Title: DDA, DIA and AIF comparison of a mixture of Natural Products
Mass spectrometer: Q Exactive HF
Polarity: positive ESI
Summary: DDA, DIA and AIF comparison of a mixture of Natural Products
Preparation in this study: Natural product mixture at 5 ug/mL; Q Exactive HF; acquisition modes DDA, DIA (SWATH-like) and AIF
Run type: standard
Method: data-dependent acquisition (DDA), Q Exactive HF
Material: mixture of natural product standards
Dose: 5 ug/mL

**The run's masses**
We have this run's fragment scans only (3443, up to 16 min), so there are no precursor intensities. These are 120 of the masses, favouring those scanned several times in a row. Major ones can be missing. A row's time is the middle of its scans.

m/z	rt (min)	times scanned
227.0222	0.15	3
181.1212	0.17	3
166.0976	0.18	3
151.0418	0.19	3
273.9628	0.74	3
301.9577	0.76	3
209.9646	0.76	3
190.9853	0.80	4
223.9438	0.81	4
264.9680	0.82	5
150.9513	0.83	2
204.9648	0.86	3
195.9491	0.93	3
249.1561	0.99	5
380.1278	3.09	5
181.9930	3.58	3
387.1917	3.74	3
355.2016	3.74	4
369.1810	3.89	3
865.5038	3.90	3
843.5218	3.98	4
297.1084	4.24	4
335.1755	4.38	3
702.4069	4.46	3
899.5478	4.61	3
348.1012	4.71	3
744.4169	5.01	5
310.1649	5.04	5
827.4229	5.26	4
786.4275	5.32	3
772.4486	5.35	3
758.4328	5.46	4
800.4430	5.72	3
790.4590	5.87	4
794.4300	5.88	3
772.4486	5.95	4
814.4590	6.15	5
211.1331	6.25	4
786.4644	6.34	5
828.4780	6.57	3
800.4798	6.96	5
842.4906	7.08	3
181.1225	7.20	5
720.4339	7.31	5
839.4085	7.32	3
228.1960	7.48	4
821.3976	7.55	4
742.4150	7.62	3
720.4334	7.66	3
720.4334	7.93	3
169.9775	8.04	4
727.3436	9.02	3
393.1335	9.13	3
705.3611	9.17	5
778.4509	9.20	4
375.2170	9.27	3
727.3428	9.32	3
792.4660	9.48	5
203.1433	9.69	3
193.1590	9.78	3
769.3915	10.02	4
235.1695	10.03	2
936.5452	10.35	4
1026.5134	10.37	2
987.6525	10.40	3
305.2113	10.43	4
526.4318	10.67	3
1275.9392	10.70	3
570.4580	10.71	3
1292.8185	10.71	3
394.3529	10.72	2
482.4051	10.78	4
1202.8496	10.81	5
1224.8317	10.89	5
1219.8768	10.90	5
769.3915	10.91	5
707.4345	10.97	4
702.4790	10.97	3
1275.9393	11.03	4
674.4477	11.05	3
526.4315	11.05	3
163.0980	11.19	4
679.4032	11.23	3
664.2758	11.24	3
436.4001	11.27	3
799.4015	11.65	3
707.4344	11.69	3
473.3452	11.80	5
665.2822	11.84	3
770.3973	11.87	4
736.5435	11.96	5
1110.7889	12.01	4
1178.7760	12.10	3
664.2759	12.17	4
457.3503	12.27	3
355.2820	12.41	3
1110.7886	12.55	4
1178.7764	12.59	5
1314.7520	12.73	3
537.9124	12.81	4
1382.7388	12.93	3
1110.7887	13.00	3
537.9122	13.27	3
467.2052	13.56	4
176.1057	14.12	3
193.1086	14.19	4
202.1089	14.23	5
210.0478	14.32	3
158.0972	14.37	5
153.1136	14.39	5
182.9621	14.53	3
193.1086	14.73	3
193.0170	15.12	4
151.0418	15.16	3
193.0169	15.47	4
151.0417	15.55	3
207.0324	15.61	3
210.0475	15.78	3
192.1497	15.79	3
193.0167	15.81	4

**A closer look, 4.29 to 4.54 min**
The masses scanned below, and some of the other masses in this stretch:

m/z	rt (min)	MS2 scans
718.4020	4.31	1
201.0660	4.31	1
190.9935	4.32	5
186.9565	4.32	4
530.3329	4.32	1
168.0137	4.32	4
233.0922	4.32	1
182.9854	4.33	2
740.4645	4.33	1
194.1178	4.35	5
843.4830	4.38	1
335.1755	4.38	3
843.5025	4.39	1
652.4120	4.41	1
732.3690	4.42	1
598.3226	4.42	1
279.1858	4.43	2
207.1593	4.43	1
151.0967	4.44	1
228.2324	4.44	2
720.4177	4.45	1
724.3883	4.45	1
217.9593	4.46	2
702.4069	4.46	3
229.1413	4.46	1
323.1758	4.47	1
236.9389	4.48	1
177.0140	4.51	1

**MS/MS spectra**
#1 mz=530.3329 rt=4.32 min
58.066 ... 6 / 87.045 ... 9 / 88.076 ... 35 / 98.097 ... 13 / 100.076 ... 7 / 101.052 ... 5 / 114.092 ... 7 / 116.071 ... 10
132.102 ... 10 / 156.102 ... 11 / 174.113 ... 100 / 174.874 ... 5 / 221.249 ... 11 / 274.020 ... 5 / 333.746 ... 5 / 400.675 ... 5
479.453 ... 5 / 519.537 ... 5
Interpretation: Assigned product ions: 174.113 C8H16NO3+, 156.102 C8H14NO2+, 98.097 C6H12N+, 88.076 C4H10NO+. Tentative composition C27H48NO9+. Estimated probability 0.61. Class: Organooxygen compounds.

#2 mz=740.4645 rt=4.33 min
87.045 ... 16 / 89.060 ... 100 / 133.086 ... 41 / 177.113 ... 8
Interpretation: Peaks explained: 177.113 C8H17O4+, 133.086 C6H13O3+, 89.060 C4H9O2+, 87.045 C4H7O2+. Likely HO-PEG16-OH, OCCOCCOCCOCCOCCOCCOCCOCCOCCOCCOCCOCCOCCOCCOCCOCCO (C32H66O17, [M+NH4]+). Estimated probability 0.83.
Chance of each structure for C32H66O17 [M+NH4]+:
  HO-PEG16-OH, OCCOCCOCCOCCOCCOCCOCCOCCOCCOCCOCCOCCOCCOCCOCCOCCO, p=0.83
  other, p=0.17

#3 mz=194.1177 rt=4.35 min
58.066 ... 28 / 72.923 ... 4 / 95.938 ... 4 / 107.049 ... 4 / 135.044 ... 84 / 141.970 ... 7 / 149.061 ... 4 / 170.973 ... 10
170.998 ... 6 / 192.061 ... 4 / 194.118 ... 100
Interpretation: Neutral losses: C3H9N to 135.044. Tentative composition C11H16NO2+. The call may need more than this one scan. Estimated probability 0.67.

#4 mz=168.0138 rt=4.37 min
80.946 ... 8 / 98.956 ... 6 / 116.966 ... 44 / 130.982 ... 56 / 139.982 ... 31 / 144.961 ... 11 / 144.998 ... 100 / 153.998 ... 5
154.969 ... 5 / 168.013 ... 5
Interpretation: Reads as inorganic or metal-containing ion. Estimated probability 0.80.

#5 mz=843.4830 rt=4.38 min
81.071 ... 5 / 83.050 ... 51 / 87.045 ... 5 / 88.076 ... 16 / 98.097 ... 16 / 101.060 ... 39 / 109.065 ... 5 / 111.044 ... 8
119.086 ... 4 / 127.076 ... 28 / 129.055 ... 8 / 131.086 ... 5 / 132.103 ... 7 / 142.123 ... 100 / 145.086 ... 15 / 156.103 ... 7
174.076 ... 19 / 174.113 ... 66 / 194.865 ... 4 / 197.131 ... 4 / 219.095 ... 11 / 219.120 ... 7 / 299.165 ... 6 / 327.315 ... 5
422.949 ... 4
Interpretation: Tentative composition C42H71N2O15+. Estimated probability 0.90.

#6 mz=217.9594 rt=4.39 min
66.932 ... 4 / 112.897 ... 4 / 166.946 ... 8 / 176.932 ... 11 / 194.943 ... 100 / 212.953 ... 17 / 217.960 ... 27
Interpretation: Reads as inorganic or metal-containing ion. Estimated probability 0.80.

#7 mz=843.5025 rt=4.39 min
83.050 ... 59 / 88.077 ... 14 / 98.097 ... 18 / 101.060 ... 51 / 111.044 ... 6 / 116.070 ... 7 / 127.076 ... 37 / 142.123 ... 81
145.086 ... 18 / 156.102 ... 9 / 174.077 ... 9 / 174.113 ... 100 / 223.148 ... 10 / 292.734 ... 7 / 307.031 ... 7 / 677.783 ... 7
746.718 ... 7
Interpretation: Fragments with one fitting formula: 174.113 C8H16NO3+, 142.123 C8H16NO+, 127.076 C7H11O2+, 101.060 C5H9O2+, 83.050 C5H7O+. No confident formula. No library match.

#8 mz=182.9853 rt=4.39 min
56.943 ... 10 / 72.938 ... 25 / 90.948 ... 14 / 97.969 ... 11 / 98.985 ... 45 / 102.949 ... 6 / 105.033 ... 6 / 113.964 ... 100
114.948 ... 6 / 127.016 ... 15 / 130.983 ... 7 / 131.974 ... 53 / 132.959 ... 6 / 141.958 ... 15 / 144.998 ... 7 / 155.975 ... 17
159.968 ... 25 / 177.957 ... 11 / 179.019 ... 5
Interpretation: Reads as inorganic or metal-containing ion. Estimated probability 0.80.

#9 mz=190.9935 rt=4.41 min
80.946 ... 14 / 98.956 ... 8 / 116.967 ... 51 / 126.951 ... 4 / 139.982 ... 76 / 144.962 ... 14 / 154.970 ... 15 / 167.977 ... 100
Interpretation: Reads as inorganic or metal-containing ion. Estimated probability 0.80.

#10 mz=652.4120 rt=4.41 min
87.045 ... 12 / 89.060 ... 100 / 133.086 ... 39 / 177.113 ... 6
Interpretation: Fragment formulas: 177.113 C8H17O4+, 133.086 C6H13O3+, 89.060 C4H9O2+, 87.045 C4H7O2+. Likely HO-PEG14-OH, OCCOCCOCCOCCOCCOCCOCCOCCOCCOCCOCCOCCOCCOCCO (C28H58O15, [M+NH4]+). Estimated probability 0.84.
Chance of each structure for C28H58O15 [M+NH4]+:
  HO-PEG14-OH, OCCOCCOCCOCCOCCOCCOCCOCCOCCOCCOCCOCCOCCOCCO, p=0.84
  other, p=0.16

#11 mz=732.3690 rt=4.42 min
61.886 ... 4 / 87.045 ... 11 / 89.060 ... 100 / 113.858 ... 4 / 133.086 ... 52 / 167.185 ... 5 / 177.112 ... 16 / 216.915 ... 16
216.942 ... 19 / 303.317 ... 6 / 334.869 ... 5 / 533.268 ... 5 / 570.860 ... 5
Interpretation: Tentatively O=S(=O)(O)OCCOCCOCCOCCOCCOCCOCCOCCOCCOCCOCCOCCOCCOCCO (C28H58O18S, [M+NH4]+). Estimated probability 0.64.
Chance of each structure for C28H58O18S [M+NH4]+:
  O=S(=O)(O)OCCOCCOCCOCCOCCOCCOCCOCCOCCOCCOCCOCCOCCOCCO, p=0.64
  other, p=0.36

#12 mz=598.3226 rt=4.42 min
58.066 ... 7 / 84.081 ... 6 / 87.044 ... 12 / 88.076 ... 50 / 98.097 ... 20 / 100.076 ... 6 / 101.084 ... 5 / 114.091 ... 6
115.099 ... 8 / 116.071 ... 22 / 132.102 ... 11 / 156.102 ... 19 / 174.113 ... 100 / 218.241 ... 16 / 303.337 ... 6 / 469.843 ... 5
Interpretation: Assigned ions: 174.113 C8H16NO3+, 88.076 C4H10NO+. [M+H]+ of C30H47NO11; a weak lead is COC1C(OC(C)=O)CC(=O)OC(C)CC=CC=CC(=O)C(C)CC(CC=O)C1OC1OC(C)C(O)C(N(C)C)C1O or something close to it. Estimated probability 0.52.
Chance of each structure for C30H47NO11 [M+H]+:
  COC1C(OC(C)=O)CC(=O)OC(C)CC=CC=CC(=O)C(C)CC(CC=O)C1OC1OC(C)C(O)C(N(C)C)C1O, p=0.41
  other, p=0.59

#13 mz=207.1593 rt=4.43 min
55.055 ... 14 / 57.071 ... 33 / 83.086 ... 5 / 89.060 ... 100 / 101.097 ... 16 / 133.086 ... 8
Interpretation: [M+H]+ of C10H22O4: Triethylene glycol monobutyl ether, CCCCOCCOCCOCCO. Estimated probability 0.92.
Chance of each structure for C10H22O4 [M+H]+:
  Triethylene glycol monobutyl ether, CCCCOCCOCCOCCO, p=0.92
  other, p=0.08

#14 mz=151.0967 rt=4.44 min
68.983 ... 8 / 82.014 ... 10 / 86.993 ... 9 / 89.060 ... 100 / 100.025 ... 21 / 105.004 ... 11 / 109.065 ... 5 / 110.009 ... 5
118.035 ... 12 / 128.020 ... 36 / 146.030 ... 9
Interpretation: Likely Triethylene glycol, OCCOCCOCCO (C6H14O4, [M+H]+). Estimated probability 0.79.
Chance of each structure for C6H14O4 [M+H]+:
  Triethylene glycol, OCCOCCOCCO, p=0.79
  other, p=0.21

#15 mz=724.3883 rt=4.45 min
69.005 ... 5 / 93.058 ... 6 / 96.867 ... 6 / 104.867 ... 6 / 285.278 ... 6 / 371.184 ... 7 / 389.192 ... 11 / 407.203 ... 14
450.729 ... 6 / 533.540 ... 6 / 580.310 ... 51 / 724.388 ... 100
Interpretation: Tentatively Turimycin, COC1C(O)CC(=O)OC(C)CC=CC=CC(O)C(C)CC(CC=O)C1OC1OC(C)C(OC2CC(C)(O)C(O)C(C)O2)C(N(C)C)C1O (C35H59NO13, [M+Na]+). Estimated probability 0.55.
Chance of each structure for C35H59NO13 [M+Na]+:
  Turimycin, COC1C(O)CC(=O)OC(C)CC=CC=CC(O)C(C)CC(CC=O)C1OC1OC(C)C(OC2CC(C)(O)C(O)C(C)O2)C(N(C)C)C1O, p=0.55
  other, p=0.45

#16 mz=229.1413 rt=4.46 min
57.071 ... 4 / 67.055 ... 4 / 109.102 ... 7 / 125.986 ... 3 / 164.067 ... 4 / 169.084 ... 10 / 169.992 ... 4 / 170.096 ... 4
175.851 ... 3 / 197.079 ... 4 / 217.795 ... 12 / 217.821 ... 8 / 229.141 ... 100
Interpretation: Appears at about the same time as scan 13, and the two masses fit one molecule, C10H22O4, as [M+H]+ there and [M+Na]+ here. That would make the ion C10H22NaO4+.

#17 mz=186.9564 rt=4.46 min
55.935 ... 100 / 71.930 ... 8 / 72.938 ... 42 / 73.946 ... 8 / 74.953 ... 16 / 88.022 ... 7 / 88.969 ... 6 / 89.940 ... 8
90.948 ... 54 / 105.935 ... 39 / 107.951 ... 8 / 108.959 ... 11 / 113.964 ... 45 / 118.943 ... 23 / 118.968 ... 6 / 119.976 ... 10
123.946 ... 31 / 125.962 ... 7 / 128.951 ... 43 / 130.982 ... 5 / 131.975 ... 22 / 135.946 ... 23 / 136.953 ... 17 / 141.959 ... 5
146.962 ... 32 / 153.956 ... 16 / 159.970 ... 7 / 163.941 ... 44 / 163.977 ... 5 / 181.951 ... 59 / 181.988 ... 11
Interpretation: Reads as inorganic or metal-containing ion. Estimated probability 0.80.

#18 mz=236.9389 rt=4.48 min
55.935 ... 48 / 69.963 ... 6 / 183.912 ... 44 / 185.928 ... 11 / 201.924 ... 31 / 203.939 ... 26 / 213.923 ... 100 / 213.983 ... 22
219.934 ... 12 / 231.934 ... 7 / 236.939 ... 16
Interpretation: Reads as inorganic or metal-containing ion. Estimated probability 0.80.

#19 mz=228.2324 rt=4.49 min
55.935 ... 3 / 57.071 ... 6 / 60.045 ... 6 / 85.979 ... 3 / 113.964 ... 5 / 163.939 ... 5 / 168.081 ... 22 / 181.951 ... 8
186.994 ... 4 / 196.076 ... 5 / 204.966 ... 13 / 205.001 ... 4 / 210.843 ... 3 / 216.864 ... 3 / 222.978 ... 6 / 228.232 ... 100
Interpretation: Assigned product ions: 60.045 C2H6NO+, 57.071 C4H9+. Tentative composition C14H30NO+.

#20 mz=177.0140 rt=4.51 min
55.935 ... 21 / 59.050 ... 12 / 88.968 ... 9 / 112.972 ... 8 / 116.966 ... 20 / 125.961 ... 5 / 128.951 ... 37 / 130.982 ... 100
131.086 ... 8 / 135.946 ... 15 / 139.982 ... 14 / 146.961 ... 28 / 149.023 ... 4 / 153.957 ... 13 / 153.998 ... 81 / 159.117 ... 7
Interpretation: Reads as inorganic or metal-containing ion. Estimated probability 0.80.

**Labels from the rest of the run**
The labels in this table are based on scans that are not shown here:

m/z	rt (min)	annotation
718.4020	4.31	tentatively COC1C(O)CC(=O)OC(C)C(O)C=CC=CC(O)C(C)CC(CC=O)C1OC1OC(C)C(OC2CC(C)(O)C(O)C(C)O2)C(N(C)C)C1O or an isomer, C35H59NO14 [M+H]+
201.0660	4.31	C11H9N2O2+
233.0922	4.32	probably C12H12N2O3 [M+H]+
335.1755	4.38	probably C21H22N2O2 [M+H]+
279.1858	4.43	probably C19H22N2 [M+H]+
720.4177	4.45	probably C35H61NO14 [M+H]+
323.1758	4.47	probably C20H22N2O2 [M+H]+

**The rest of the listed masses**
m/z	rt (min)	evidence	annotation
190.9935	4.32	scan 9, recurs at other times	probably an inorganic or metal-containing ion (perhaps background, or a peak's tail)
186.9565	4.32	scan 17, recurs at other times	probably an inorganic or metal-containing ion (perhaps background, or a peak's tail)
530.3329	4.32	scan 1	tentatively C27H48NO9+
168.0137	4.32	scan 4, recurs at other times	probably an inorganic or metal-containing ion (perhaps background, or a peak's tail)
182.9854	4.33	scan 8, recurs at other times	probably an inorganic or metal-containing ion (perhaps background, or a peak's tail)
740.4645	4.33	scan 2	likely HO-PEG16-OH, C32H66O17 [M+NH4]+, usually a lab contaminant
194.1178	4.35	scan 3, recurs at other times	tentatively C11H16NO2+ (perhaps background, or a peak's tail)
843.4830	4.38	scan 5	tentatively C42H71N2O15+
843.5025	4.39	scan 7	unknown
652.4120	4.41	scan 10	likely HO-PEG14-OH, C28H58O15 [M+NH4]+, usually a lab contaminant
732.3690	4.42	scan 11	tentatively O=S(=O)(O)OCCOCCOCCOCCOCCOCCOCCOCCOCCOCCOCCOCCOCCOCCO, C28H58O18S [M+NH4]+, usually a lab contaminant
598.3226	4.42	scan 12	tentatively COC1C(OC(C)=O)CC(=O)OC(C)CC=CC=CC(=O)C(C)CC(CC=O)C1OC1OC(C)C(O)C(N(C)C)C1O or an isomer, C30H47NO11 [M+H]+
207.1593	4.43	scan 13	Triethylene glycol monobutyl ether, C10H22O4 [M+H]+, usually a lab contaminant
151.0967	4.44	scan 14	likely Triethylene glycol, C6H14O4 [M+H]+, usually a lab contaminant
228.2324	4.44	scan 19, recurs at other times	tentatively C14H30NO+ (perhaps background, or a peak's tail)
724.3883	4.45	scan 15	tentatively Turimycin, C35H59NO13 [M+Na]+
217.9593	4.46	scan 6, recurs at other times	probably an inorganic or metal-containing ion (perhaps background, or a peak's tail)
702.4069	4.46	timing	probably [M+H]+ of the molecule that gives 724.3883 (tentatively Turimycin)
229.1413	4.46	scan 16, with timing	probably [M+Na]+ of the molecule that gives 207.1593 (Triethylene glycol monobutyl ether), usually a lab contaminant
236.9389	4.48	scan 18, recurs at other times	probably an inorganic or metal-containing ion (perhaps background, or a peak's tail)
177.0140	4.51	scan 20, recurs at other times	probably an inorganic or metal-containing ion (perhaps background, or a peak's tail)

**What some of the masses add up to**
- At 4.43 min, 2 masses probably come from one molecule, Triethylene glycol monobutyl ether (C10H22O4), usually a lab contaminant: 207.1593 [M+H]+ and 229.1413 [M+Na]+.
- At 4.45 min, 2 masses probably come from one molecule, tentatively Turimycin (C35H59NO13): 724.3883 [M+Na]+ and 702.4069 [M+H]+.